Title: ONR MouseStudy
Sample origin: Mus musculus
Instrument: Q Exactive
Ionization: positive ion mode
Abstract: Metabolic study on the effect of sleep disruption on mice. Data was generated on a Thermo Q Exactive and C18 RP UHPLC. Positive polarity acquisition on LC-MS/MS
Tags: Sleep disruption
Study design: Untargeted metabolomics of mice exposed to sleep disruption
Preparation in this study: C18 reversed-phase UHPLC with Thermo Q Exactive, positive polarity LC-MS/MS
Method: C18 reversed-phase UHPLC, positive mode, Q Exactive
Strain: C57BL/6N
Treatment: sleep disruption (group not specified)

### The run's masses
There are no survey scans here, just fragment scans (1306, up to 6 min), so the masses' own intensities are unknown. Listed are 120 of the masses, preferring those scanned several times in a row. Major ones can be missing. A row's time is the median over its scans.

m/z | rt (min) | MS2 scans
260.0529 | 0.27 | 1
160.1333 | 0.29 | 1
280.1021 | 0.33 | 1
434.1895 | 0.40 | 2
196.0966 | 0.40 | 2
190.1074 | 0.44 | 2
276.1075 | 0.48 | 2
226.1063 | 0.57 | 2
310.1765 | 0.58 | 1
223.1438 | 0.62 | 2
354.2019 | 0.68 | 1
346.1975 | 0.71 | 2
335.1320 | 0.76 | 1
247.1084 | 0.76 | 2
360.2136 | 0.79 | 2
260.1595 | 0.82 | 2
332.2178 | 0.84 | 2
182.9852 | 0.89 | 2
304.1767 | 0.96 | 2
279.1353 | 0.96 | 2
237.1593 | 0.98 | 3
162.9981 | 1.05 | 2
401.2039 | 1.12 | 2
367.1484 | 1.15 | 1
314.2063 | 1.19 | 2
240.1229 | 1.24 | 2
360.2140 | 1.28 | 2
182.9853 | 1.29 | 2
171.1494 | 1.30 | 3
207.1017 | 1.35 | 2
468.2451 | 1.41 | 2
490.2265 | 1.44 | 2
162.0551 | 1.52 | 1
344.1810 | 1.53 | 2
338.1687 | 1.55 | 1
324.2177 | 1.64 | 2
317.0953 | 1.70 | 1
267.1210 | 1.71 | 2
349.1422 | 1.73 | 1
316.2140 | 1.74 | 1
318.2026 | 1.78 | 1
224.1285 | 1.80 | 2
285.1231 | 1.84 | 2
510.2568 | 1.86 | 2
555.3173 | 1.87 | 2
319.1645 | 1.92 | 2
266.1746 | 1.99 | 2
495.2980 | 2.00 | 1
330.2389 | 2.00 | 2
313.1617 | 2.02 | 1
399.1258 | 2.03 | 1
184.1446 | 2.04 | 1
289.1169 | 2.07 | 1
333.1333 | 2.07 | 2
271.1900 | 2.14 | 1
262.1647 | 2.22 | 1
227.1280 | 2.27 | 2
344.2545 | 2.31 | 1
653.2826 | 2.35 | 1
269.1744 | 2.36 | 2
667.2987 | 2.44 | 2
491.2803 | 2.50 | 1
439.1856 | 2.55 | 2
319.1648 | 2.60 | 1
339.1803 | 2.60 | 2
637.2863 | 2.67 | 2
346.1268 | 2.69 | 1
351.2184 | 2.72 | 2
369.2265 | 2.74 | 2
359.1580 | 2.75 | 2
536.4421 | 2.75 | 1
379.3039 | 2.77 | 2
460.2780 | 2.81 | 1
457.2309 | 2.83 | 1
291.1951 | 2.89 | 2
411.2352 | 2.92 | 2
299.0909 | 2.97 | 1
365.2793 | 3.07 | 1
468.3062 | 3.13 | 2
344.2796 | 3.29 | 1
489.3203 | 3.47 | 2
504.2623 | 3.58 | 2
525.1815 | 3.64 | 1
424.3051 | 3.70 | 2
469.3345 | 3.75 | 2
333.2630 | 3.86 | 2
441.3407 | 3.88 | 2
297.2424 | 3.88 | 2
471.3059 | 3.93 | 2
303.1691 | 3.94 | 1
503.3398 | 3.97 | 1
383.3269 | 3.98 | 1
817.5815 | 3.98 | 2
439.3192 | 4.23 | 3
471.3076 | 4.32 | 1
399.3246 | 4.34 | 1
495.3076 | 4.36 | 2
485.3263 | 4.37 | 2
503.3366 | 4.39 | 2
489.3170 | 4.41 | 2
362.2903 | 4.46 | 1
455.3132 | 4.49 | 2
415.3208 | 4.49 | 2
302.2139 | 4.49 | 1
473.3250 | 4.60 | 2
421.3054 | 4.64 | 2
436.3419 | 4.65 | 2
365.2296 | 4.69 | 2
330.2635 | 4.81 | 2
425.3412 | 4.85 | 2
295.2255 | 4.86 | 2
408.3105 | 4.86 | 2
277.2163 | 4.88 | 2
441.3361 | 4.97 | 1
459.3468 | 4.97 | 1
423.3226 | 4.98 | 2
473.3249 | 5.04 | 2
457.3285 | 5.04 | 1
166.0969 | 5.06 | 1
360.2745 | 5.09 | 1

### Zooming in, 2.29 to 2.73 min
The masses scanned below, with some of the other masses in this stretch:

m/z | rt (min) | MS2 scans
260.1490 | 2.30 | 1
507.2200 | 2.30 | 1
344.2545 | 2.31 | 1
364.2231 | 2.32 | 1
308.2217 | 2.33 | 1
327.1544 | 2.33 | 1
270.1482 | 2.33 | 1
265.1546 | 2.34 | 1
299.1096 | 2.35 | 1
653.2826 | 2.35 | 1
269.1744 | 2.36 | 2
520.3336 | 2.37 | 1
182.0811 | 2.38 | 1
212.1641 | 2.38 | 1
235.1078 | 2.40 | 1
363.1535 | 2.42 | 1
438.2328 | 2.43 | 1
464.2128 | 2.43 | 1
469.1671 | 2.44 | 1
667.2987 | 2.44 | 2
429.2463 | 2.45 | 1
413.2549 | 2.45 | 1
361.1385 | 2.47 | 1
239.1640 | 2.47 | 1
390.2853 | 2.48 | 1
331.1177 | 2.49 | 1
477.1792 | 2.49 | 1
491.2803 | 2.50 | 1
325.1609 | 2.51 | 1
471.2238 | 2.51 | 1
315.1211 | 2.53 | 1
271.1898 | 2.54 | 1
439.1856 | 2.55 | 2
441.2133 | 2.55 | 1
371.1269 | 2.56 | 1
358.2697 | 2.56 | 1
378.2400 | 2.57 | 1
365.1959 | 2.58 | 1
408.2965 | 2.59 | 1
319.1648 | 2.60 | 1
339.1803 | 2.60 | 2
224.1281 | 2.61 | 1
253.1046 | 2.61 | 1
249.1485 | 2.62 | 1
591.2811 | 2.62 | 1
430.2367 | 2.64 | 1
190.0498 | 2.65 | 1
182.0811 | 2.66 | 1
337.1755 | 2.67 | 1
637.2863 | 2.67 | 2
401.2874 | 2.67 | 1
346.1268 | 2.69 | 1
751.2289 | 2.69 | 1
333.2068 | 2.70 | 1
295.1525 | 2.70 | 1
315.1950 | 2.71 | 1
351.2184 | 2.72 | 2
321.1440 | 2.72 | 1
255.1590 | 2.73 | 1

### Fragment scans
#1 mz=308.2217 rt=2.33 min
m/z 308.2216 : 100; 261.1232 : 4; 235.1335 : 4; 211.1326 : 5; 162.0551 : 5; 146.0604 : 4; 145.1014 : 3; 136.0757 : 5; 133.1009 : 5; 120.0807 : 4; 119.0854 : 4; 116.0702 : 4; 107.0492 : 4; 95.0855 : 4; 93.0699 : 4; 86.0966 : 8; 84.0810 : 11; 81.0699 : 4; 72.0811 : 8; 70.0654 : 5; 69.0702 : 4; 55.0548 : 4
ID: Ion formula C18H30NO3+; adduct and structure open.
Peaks:
  55.0548 C4H7+
  69.0702 C5H9+
  70.0654 C4H8N+
  72.0811 C4H10N+
  81.0699 C6H9+
  84.0810 C5H10N+
  86.0966 C5H12N+
  93.0699 C7H9+
  95.0855 C7H11+
  107.0492 C7H7O+
  116.0702 C5H10NO2+
  119.0854 C9H11+
  120.0807 C8H10N+
  133.1009 C10H13+
  136.0757 C8H10NO+
  145.1014 C11H13+
  146.0604 C9H8NO+
  162.0551 C9H8NO2+
  211.1326 C12H19O3+ (loss of C6H11N)
  235.1335 C14H19O3+ (loss of C4H11N)
  308.2216 C18H30NO3+ precursor

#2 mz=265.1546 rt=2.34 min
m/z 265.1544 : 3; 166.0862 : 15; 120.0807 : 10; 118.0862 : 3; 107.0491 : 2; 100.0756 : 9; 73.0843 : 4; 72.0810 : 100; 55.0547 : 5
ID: Level 2: Valylphenylalanine | C14H20N2O3 | [M+H]+ | CC(C)C(N)C(=O)NC(Cc1ccccc1)C(=O)O.
Peaks:
  55.0547 C4H7+
  72.0810 C4H10N+ valine immonium
  100.0756 C5H10NO+
  107.0491 C7H7O+
  120.0807 C8H10N+ phenylalanine immonium
  166.0862 C9H12NO2+ (loss of C5H9NO)
  265.1544 C14H21N2O3+ precursor

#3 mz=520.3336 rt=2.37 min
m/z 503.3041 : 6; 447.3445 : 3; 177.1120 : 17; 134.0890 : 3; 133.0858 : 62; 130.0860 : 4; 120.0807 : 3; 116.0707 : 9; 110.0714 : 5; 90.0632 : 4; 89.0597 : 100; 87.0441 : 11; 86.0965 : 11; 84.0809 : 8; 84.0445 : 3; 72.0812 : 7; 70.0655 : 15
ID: Ion formula C22H50NO12+; adduct and structure open. Class: Organooxygen compounds.
Peaks:
  87.0441 C4H7O2+
  89.0597 C4H9O2+
  133.0858 C6H13O3+
  177.1120 C8H17O4+
  503.3041 C22H47O12+ (loss of NH3)

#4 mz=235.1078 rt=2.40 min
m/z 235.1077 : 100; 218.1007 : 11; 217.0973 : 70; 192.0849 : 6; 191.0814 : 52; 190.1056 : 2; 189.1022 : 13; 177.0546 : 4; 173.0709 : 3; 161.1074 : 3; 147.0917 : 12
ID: Ion formula C12H15N2O3+; adduct and structure open.
Peaks:
  147.0917 C9H11N2+ (loss of C3H4O3)
  161.1074 C10H13N2+ (loss of C2H2O3)
  173.0709 C10H9N2O+ (loss of C2H6O2)
  177.0546 C10H9O3+ (loss of C2H6N2)
  189.1022 C11H13N2O+ (loss of CH2O2)
  191.0814 C10H11N2O2+ (loss of C2H4O)
  217.0973 C12H13N2O2+ (loss of H2O)
  235.1077 C12H15N2O3+ precursor

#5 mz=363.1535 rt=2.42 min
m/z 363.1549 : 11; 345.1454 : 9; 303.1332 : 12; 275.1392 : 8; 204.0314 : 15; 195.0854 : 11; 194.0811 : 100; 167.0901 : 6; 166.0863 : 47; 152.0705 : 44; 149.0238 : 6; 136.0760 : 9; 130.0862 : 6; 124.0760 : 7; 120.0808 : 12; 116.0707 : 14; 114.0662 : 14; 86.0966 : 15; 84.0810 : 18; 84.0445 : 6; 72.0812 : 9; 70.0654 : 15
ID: C18H23N2O6+; most likely C18H22N2O6 as [M+H]+. No structure assigned.
Peaks:
  70.0654 C4H8N+
  72.0812 C4H10N+
  84.0445 C4H6NO+
  84.0810 C5H10N+
  86.0966 C5H12N+
  116.0707 C5H10NO2+
  120.0808 C8H10N+
  124.0760 C7H10NO+
  130.0862 C6H12NO2+
  136.0760 C8H10NO+
  149.0238 C8H5O3+
  152.0705 C8H10NO2+
  166.0863 C9H12NO2+
  194.0811 C10H12NO3+
  275.1392 C15H19N2O3+ (loss of C3H4O3)
  303.1332 C16H19N2O4+ (loss of C2H4O2)
  345.1454 C18H21N2O5+ (loss of H2O)
  363.1549 C18H23N2O6+ precursor

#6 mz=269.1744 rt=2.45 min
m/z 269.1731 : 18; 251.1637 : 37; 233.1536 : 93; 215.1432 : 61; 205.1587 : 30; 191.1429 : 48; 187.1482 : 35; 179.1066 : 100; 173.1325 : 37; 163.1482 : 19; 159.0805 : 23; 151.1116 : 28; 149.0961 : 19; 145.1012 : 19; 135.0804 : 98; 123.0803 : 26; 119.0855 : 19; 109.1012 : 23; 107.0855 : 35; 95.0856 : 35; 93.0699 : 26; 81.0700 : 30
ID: C15H25O4+; most likely C15H24O4 as [M+H]+. No structure assigned.
Ranked candidates for C15H24O4 [M+H]+:
  10% Deoxydihydro-artemisinin, CC1CCC2C(C)C(O)OC3OC4(C)CCC1C32O4
  3% CC1CCC2C(C)COC3OC4(C)CCC1C32OO4
  87% not listed
Peaks:
  81.0700 C6H9+
  93.0699 C7H9+
  95.0856 C7H11+
  107.0855 C8H11+
  109.1012 C8H13+
  119.0855 C9H11+
  123.0803 C8H11O+
  135.0804 C9H11O+
  145.1012 C11H13+
  149.0961 C10H13O+
  151.1116 C10H15O+
  163.1482 C12H19+
  173.1325 C13H17+
  179.1066 C11H15O2+ (loss of C4H10O2)
  187.1482 C14H19+
  191.1429 C13H19O+ (loss of C2H6O3)
  205.1587 C14H21O+ (loss of CH2O2 + H2O)
  215.1432 C15H19O+ (loss of 3 H2O)
  233.1536 C15H21O2+ (loss of 2 H2O)
  251.1637 C15H23O3+ (loss of H2O)
  269.1731 C15H25O4+ precursor

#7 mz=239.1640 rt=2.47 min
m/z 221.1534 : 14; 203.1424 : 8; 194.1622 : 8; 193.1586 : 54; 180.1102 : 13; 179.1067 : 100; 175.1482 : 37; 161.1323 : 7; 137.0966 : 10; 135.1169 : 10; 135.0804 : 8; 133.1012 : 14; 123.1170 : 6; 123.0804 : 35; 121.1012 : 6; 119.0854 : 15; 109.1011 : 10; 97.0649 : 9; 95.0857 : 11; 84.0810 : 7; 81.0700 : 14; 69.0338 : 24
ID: C14H23O3+; most likely C14H22O3 as [M+H]+. No structure assigned.
Peaks:
  69.0338 C4H5O+
  81.0700 C6H9+
  95.0857 C7H11+
  97.0649 C6H9O+
  109.1011 C8H13+
  119.0854 C9H11+
  123.0804 C8H11O+
  123.1170 C9H15+
  133.1012 C10H13+
  135.0804 C9H11O+
  135.1169 C10H15+
  137.0966 C9H13O+
  161.1323 C12H17+ (loss of C2H6O3)
  175.1482 C13H19+ (loss of CH2O2 + H2O)
  179.1067 C11H15O2+ (loss of C3H8O)
  193.1586 C13H21O+ (loss of CH2O2)
  203.1424 C14H19O+ (loss of 2 H2O)
  221.1534 C14H21O2+ (loss of H2O)

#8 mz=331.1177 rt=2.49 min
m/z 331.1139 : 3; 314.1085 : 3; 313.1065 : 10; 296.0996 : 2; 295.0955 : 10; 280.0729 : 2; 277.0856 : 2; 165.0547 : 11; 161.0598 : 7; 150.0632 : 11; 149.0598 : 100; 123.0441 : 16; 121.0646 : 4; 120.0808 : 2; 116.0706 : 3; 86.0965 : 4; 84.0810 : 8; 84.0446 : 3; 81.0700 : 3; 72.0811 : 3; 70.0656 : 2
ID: C18H19O6+; most likely C18H18O6 as [M+H]+. No structure assigned.
Ranked candidates for C18H18O6 [M+H]+:
  13% 3,4-bis[(3,4-dihydroxyphenyl)methyl]oxolan-2-one, O=C1OCC(Cc2ccc(O)c(O)c2)C1Cc1ccc(O)c(O)c1
  6% O=C1OCC(Cc2cc(O)cc(O)c2)C1Cc1cc(O)cc(O)c1 (in silico)
  81% not listed
Peaks:
  121.0646 C8H9O+
  123.0441 C7H7O2+
  149.0598 C9H9O2+
  161.0598 C10H9O2+
  165.0547 C9H9O3+
  295.0955 C18H15O4+ (loss of 2 H2O)
  313.1065 C18H17O5+ (loss of H2O)
  331.1139 C18H19O6+ precursor

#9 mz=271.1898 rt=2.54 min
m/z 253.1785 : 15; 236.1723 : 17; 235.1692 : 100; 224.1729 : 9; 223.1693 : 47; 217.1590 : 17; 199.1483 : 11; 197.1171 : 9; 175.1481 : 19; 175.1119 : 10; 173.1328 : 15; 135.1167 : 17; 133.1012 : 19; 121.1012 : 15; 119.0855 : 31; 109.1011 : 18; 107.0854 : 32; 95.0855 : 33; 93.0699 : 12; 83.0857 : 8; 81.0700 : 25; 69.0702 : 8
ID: C15H27O4+; most likely C15H26O4 as [M+H]+. No structure assigned.
Ranked candidates for C15H26O4 [M+H]+:
  5% CC1CCC2C(C)(C)CC(C)(CO)C2(O)C1C(=O)O
  5% CC1(CO)C(O)CCC2(C)C1CCCC21OCCO1
  90% not listed
Peaks:
  69.0702 C5H9+
  81.0700 C6H9+
  83.0857 C6H11+
  93.0699 C7H9+
  95.0855 C7H11+
  107.0854 C8H11+
  109.1011 C8H13+
  119.0855 C9H11+
  133.1012 C10H13+
  135.1167 C10H15+
  173.1328 C13H17+
  175.1119 C12H15O+
  175.1481 C13H19+
  197.1171 C11H17O3+ (loss of C4H10O)
  199.1483 C15H19+
  217.1590 C15H21O+ (loss of 3 H2O)
  223.1693 C14H23O2+ (loss of CH4O2)
  235.1692 C15H23O2+ (loss of 2 H2O)
  253.1785 C15H25O3+ (loss of H2O)

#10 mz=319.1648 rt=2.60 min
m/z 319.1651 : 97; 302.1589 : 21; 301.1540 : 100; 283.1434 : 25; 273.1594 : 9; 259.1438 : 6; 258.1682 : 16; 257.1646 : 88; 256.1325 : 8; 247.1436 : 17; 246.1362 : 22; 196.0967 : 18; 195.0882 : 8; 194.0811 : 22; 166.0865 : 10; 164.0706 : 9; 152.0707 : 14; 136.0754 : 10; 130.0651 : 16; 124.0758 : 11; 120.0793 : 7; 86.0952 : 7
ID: C17H23N2O4+; most likely C17H22N2O4 as [M+H]+. No structure assigned.
Peaks:
  124.0758 C7H10NO+
  130.0651 C9H8N+
  136.0754 C8H10NO+
  152.0707 C8H10NO2+
  164.0706 C9H10NO2+
  166.0865 C9H12NO2+
  194.0811 C10H12NO3+
  196.0967 C10H14NO3+
  246.1362 C14H18N2O2+•
  247.1436 C14H19N2O2+ (loss of C3H4O2)
  256.1325 C16H18NO2+ (loss of CH5NO2)
  257.1646 C16H21N2O+ (loss of CH2O3)
  259.1438 C15H19N2O2+ (loss of C2H4O2)
  273.1594 C16H21N2O2+ (loss of CH2O2)
  283.1434 C17H19N2O2+ (loss of 2 H2O)
  301.1540 C17H21N2O3+ (loss of H2O)
  319.1651 C17H23N2O4+ precursor

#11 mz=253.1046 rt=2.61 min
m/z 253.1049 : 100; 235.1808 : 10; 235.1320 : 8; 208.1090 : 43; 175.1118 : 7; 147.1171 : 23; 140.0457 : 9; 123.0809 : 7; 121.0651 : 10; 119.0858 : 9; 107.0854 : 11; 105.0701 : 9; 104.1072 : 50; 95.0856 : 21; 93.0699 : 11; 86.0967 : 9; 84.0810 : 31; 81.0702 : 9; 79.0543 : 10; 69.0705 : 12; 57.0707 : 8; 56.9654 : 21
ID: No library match. No confident formula. Small ions: 123.0809 C8H11O+, 107.0854 C8H11+, 104.1072 C5H14NO+, 95.0856 C7H11+, 93.0699 C7H9+, 86.0967 C5H12N+, 84.0810 C5H10N+, 81.0702 C6H9+, 79.0543 C6H7+, 69.0705 C5H9+, 57.0707 C4H9+. Possible markers: 104.1072 (choline), 86.0967 (leucine or isoleucine immonium), 84.0810 (lysine or pipecolate immonium).

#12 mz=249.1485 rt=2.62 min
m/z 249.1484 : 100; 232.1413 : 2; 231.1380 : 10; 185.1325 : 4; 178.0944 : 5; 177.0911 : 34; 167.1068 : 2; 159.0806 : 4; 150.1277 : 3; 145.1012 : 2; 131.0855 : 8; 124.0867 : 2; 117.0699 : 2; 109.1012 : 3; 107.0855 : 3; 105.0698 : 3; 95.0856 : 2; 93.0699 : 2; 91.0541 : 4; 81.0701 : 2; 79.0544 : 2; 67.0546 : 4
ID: Ion formula C15H21O3+; adduct and structure open.
Peaks:
  67.0546 C5H7+
  79.0544 C6H7+
  81.0701 C6H9+
  91.0541 C7H7+
  93.0699 C7H9+
  95.0856 C7H11+
  105.0698 C8H9+
  107.0855 C8H11+
  109.1012 C8H13+
  117.0699 C9H9+
  131.0855 C10H11+
  145.1012 C11H13+
  159.0806 C11H11O+ (loss of C4H10O2)
  167.1068 C10H15O2+ (loss of C5H6O)
  177.0911 C11H13O2+ (loss of C4H8O)
  185.1325 C14H17+ (loss of CH2O2 + H2O)
  231.1380 C15H19O2+ (loss of H2O)
  249.1484 C15H21O3+ precursor

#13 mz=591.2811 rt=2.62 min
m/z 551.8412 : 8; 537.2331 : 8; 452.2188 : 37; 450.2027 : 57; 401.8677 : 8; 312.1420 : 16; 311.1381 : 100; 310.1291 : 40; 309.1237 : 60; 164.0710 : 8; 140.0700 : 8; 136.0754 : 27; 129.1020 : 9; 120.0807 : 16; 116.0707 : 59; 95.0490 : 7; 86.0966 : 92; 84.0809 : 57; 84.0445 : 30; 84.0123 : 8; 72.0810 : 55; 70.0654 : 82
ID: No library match. No confident formula. Small ions: 120.0807 C8H10N+, 116.0707 C5H10NO2+, 86.0966 C5H12N+, 84.0809 C5H10N+, 84.0445 C4H6NO+, 72.0810 C4H10N+, 70.0654 C4H8N+. Possible markers: 120.0807 (phenylalanine immonium), 86.0966 (leucine or isoleucine immonium), 84.0809 (lysine or pipecolate immonium).

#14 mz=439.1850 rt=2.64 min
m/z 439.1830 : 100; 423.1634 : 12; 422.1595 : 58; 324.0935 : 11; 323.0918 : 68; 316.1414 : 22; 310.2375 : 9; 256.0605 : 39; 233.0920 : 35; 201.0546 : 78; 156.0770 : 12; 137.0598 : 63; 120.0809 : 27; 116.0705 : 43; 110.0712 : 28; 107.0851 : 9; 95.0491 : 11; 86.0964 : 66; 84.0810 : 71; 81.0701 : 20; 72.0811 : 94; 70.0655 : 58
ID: C24H27N2O6+; most likely C24H26N2O6 as [M+H]+. No structure assigned. A better scan would help confirm this.
Peaks:
  70.0655 C4H8N+
  72.0811 C4H10N+
  81.0701 C6H9+
  84.0810 C5H10N+
  86.0964 C5H12N+
  95.0491 C6H7O+
  107.0851 C8H11+
  116.0705 C5H10NO2+
  120.0809 C8H10N+
  137.0598 C8H9O2+
  201.0546 C12H9O3+
  233.0920 C12H13N2O3+
  256.0605 C14H10NO4+
  316.1414 C17H20N2O4+•
  323.0918 C19H15O5+
  422.1595 C24H24NO6+ (loss of NH3)
  439.1830 C24H27N2O6+ precursor

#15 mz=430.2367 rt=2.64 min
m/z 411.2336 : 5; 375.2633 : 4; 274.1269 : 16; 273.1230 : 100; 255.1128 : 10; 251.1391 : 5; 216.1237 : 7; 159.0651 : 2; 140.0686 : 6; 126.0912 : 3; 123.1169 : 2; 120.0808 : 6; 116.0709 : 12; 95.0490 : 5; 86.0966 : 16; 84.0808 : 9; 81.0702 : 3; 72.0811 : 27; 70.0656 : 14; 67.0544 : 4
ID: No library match. No confident formula. Small ions: 120.0808 C8H10N+, 116.0709 C5H10NO2+, 86.0966 C5H12N+, 84.0808 C5H10N+, 72.0811 C4H10N+, 70.0656 C4H8N+. Possible markers: 86.0966 (leucine or isoleucine immonium).

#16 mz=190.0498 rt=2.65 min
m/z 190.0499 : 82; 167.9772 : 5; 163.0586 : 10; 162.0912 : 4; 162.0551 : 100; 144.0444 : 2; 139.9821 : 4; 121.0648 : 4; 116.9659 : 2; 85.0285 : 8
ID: Tentatively Kynurenic acid, O=C(O)c1cc(=O)c2ccccc2[nH]1 (C10H7NO3, [M+H]+). Class: Quinolines and derivatives.
Ranked candidates for C10H7NO3 [M+H]+:
  54% Kynurenic acid, O=C(O)c1cc(=O)c2ccccc2[nH]1
  5% 8-hydroxy-2-quinolinecarboxylic acid, O=C(O)c1ccc2cccc(O)c2n1
  41% not listed
Peaks:
  85.0285 C4H5O2+
  162.0551 C9H8NO2+ (loss of CO)
  190.0499 C10H8NO3+ precursor

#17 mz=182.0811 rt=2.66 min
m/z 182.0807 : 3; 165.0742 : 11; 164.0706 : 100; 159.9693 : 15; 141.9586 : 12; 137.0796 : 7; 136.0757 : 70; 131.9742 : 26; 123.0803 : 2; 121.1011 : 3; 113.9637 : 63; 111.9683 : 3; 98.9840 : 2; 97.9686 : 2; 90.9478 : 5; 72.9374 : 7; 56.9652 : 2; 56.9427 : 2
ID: C9H12NO3+; most likely C9H11NO3 as [M+H]+. No structure assigned.
Peaks:
  136.0757 C8H10NO+ (loss of CH2O2)
  164.0706 C9H10NO2+ (loss of H2O)
  182.0807 C9H12NO3+ precursor

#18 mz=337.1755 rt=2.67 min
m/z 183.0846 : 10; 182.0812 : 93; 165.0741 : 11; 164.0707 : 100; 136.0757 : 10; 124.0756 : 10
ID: C17H25N2O5+; most likely C17H24N2O5 as [M+H]+. No structure assigned. A better scan would help confirm this.
Peaks:
  124.0756 C7H10NO+
  136.0757 C8H10NO+
  164.0707 C9H10NO2+
  182.0812 C9H12NO3+

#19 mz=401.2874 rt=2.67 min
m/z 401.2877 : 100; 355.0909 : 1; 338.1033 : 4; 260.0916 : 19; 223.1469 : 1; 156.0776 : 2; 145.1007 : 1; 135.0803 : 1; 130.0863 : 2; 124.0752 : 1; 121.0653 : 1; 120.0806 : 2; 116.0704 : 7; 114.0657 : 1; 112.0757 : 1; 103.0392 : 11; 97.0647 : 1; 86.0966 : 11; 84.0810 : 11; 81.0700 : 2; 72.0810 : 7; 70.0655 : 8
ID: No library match. No confident formula. Small ions: 145.1007 C11H13+, 121.0653 C8H9O+, 120.0806 C8H10N+, 116.0704 C5H10NO2+, 114.0657 C4H8N3O+, 103.0392 C4H7O3+, 86.0966 C5H12N+, 84.0810 C5H10N+, 81.0700 C6H9+, 72.0810 C4H10N+, 70.0655 C4H8N+. Possible markers: 86.0966 (leucine or isoleucine immonium), 84.0810 (lysine or pipecolate immonium), 70.0655 (proline immonium).

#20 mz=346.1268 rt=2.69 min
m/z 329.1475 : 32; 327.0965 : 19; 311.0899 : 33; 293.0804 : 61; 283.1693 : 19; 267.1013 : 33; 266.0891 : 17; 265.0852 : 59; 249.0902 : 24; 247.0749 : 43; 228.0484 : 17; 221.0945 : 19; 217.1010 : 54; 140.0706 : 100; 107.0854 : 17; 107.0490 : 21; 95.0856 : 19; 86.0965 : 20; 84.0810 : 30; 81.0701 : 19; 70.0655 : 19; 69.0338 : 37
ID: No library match. Candidate ion formulas, none certain: C18H20NO6+, score 0.21. Precursor loses H2O + NH3 to 311.0899. Small ions: 107.0854 C8H11+, 95.0856 C7H11+, 86.0965 C5H12N+, 84.0810 C5H10N+, 81.0701 C6H9+, 70.0655 C4H8N+. Possible markers: 86.0965 (leucine or isoleucine immonium), 84.0810 (lysine or pipecolate immonium), 70.0655 (proline immonium).

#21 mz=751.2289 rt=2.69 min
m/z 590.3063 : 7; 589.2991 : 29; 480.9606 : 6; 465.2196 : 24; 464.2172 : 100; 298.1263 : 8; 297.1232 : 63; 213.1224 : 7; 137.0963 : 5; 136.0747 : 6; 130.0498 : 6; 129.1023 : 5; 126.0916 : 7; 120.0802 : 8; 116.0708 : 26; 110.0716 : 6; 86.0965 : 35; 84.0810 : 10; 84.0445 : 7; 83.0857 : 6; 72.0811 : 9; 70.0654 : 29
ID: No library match. No confident formula. Small ions: 130.0498 C5H8NO3+, 120.0802 C8H10N+, 116.0708 C5H10NO2+, 86.0965 C5H12N+, 84.0810 C5H10N+, 84.0445 C4H6NO+, 83.0857 C6H11+, 72.0811 C4H10N+, 70.0654 C4H8N+. Possible markers: 86.0965 (leucine or isoleucine immonium), 70.0654 (proline immonium).

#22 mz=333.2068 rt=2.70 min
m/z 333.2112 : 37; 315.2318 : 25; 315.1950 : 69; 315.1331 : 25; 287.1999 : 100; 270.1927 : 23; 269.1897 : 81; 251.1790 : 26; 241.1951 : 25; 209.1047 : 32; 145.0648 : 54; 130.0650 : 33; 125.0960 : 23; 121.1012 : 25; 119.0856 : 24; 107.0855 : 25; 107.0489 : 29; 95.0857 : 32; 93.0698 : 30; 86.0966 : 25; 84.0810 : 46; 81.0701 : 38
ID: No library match. No confident formula. Precursor loses H2O to 315.1950, CH2O2 + H2O to 269.1897. Small ions: 130.0650 C9H8N+, 119.0856 C9H11+, 107.0855 C8H11+, 95.0857 C7H11+, 93.0698 C7H9+, 86.0966 C5H12N+, 84.0810 C5H10N+, 81.0701 C6H9+. Possible markers: 130.0650 (indole methylene), 86.0966 (leucine or isoleucine immonium), 84.0810 (lysine or pipecolate immonium).

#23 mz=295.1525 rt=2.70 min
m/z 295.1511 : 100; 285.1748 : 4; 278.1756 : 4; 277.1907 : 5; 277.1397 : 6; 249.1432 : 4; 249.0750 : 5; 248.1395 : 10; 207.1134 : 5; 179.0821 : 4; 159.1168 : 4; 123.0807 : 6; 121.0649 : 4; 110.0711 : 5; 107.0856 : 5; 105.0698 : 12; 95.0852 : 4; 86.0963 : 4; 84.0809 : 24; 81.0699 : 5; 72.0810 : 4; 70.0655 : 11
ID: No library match. No confident formula. Small ions: 159.1168 C12H15+, 107.0856 C8H11+, 105.0698 C8H9+, 95.0852 C7H11+, 86.0963 C5H12N+, 84.0809 C5H10N+, 81.0699 C6H9+, 72.0810 C4H10N+, 70.0655 C4H8N+. Possible markers: 86.0963 (leucine or isoleucine immonium), 84.0809 (lysine or pipecolate immonium), 70.0655 (proline immonium).

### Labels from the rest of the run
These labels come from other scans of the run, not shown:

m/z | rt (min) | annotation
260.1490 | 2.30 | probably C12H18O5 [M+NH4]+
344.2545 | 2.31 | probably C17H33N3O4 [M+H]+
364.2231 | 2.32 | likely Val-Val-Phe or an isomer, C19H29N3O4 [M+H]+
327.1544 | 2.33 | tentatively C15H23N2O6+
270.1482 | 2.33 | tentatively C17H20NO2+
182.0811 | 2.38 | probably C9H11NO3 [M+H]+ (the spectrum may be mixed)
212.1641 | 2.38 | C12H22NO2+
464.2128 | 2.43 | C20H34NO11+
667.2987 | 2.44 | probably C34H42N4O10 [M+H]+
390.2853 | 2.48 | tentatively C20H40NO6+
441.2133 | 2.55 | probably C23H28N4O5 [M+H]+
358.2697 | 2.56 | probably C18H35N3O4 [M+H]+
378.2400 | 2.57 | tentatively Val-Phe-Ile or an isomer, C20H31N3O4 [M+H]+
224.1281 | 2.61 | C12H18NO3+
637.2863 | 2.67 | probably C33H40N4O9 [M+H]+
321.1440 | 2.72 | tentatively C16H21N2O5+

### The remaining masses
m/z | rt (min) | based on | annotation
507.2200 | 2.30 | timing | probably [2M+Na]+ of the molecule that gives 260.1490 (C12H18O5)
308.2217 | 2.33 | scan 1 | C18H30NO3+
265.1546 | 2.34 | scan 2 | putatively Valylphenylalanine, C14H20N2O3 [M+H]+
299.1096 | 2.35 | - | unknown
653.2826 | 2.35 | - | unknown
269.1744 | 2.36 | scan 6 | probably C15H24O4 [M+H]+
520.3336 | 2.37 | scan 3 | C22H50NO12+
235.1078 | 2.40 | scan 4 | C12H15N2O3+
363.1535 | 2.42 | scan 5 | probably C18H22N2O6 [M+H]+
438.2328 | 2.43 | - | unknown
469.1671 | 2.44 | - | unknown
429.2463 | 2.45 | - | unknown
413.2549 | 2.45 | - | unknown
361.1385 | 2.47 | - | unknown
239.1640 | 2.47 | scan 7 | probably C14H22O3 [M+H]+
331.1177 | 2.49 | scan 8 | probably C18H18O6 [M+H]+
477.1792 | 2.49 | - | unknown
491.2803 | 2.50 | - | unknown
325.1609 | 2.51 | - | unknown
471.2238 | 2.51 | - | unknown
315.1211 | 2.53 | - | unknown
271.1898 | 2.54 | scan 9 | probably C15H26O4 [M+H]+
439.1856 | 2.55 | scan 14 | probably C24H26N2O6 [M+H]+
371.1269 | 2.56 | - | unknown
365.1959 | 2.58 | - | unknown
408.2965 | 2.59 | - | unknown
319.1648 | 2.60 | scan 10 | probably C17H22N2O4 [M+H]+
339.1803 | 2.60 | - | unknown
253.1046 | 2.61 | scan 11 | unknown
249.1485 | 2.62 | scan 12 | C15H21O3+
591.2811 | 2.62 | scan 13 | unknown
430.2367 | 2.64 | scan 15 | unknown
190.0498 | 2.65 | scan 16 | tentatively Kynurenic acid, C10H7NO3 [M+H]+
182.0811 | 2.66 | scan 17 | probably C9H11NO3 [M+H]+
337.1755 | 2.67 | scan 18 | probably C17H24N2O5 [M+H]+
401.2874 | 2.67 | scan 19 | unknown
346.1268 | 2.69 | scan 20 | unknown
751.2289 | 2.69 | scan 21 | unknown
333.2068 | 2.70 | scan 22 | unknown
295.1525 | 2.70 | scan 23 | unknown
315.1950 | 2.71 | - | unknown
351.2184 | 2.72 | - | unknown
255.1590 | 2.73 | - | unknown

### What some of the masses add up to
- At 2.30 min, 2 masses probably come from one molecule, C12H18O5: 260.1490 [M+NH4]+ and 507.2200 [2M+Na]+.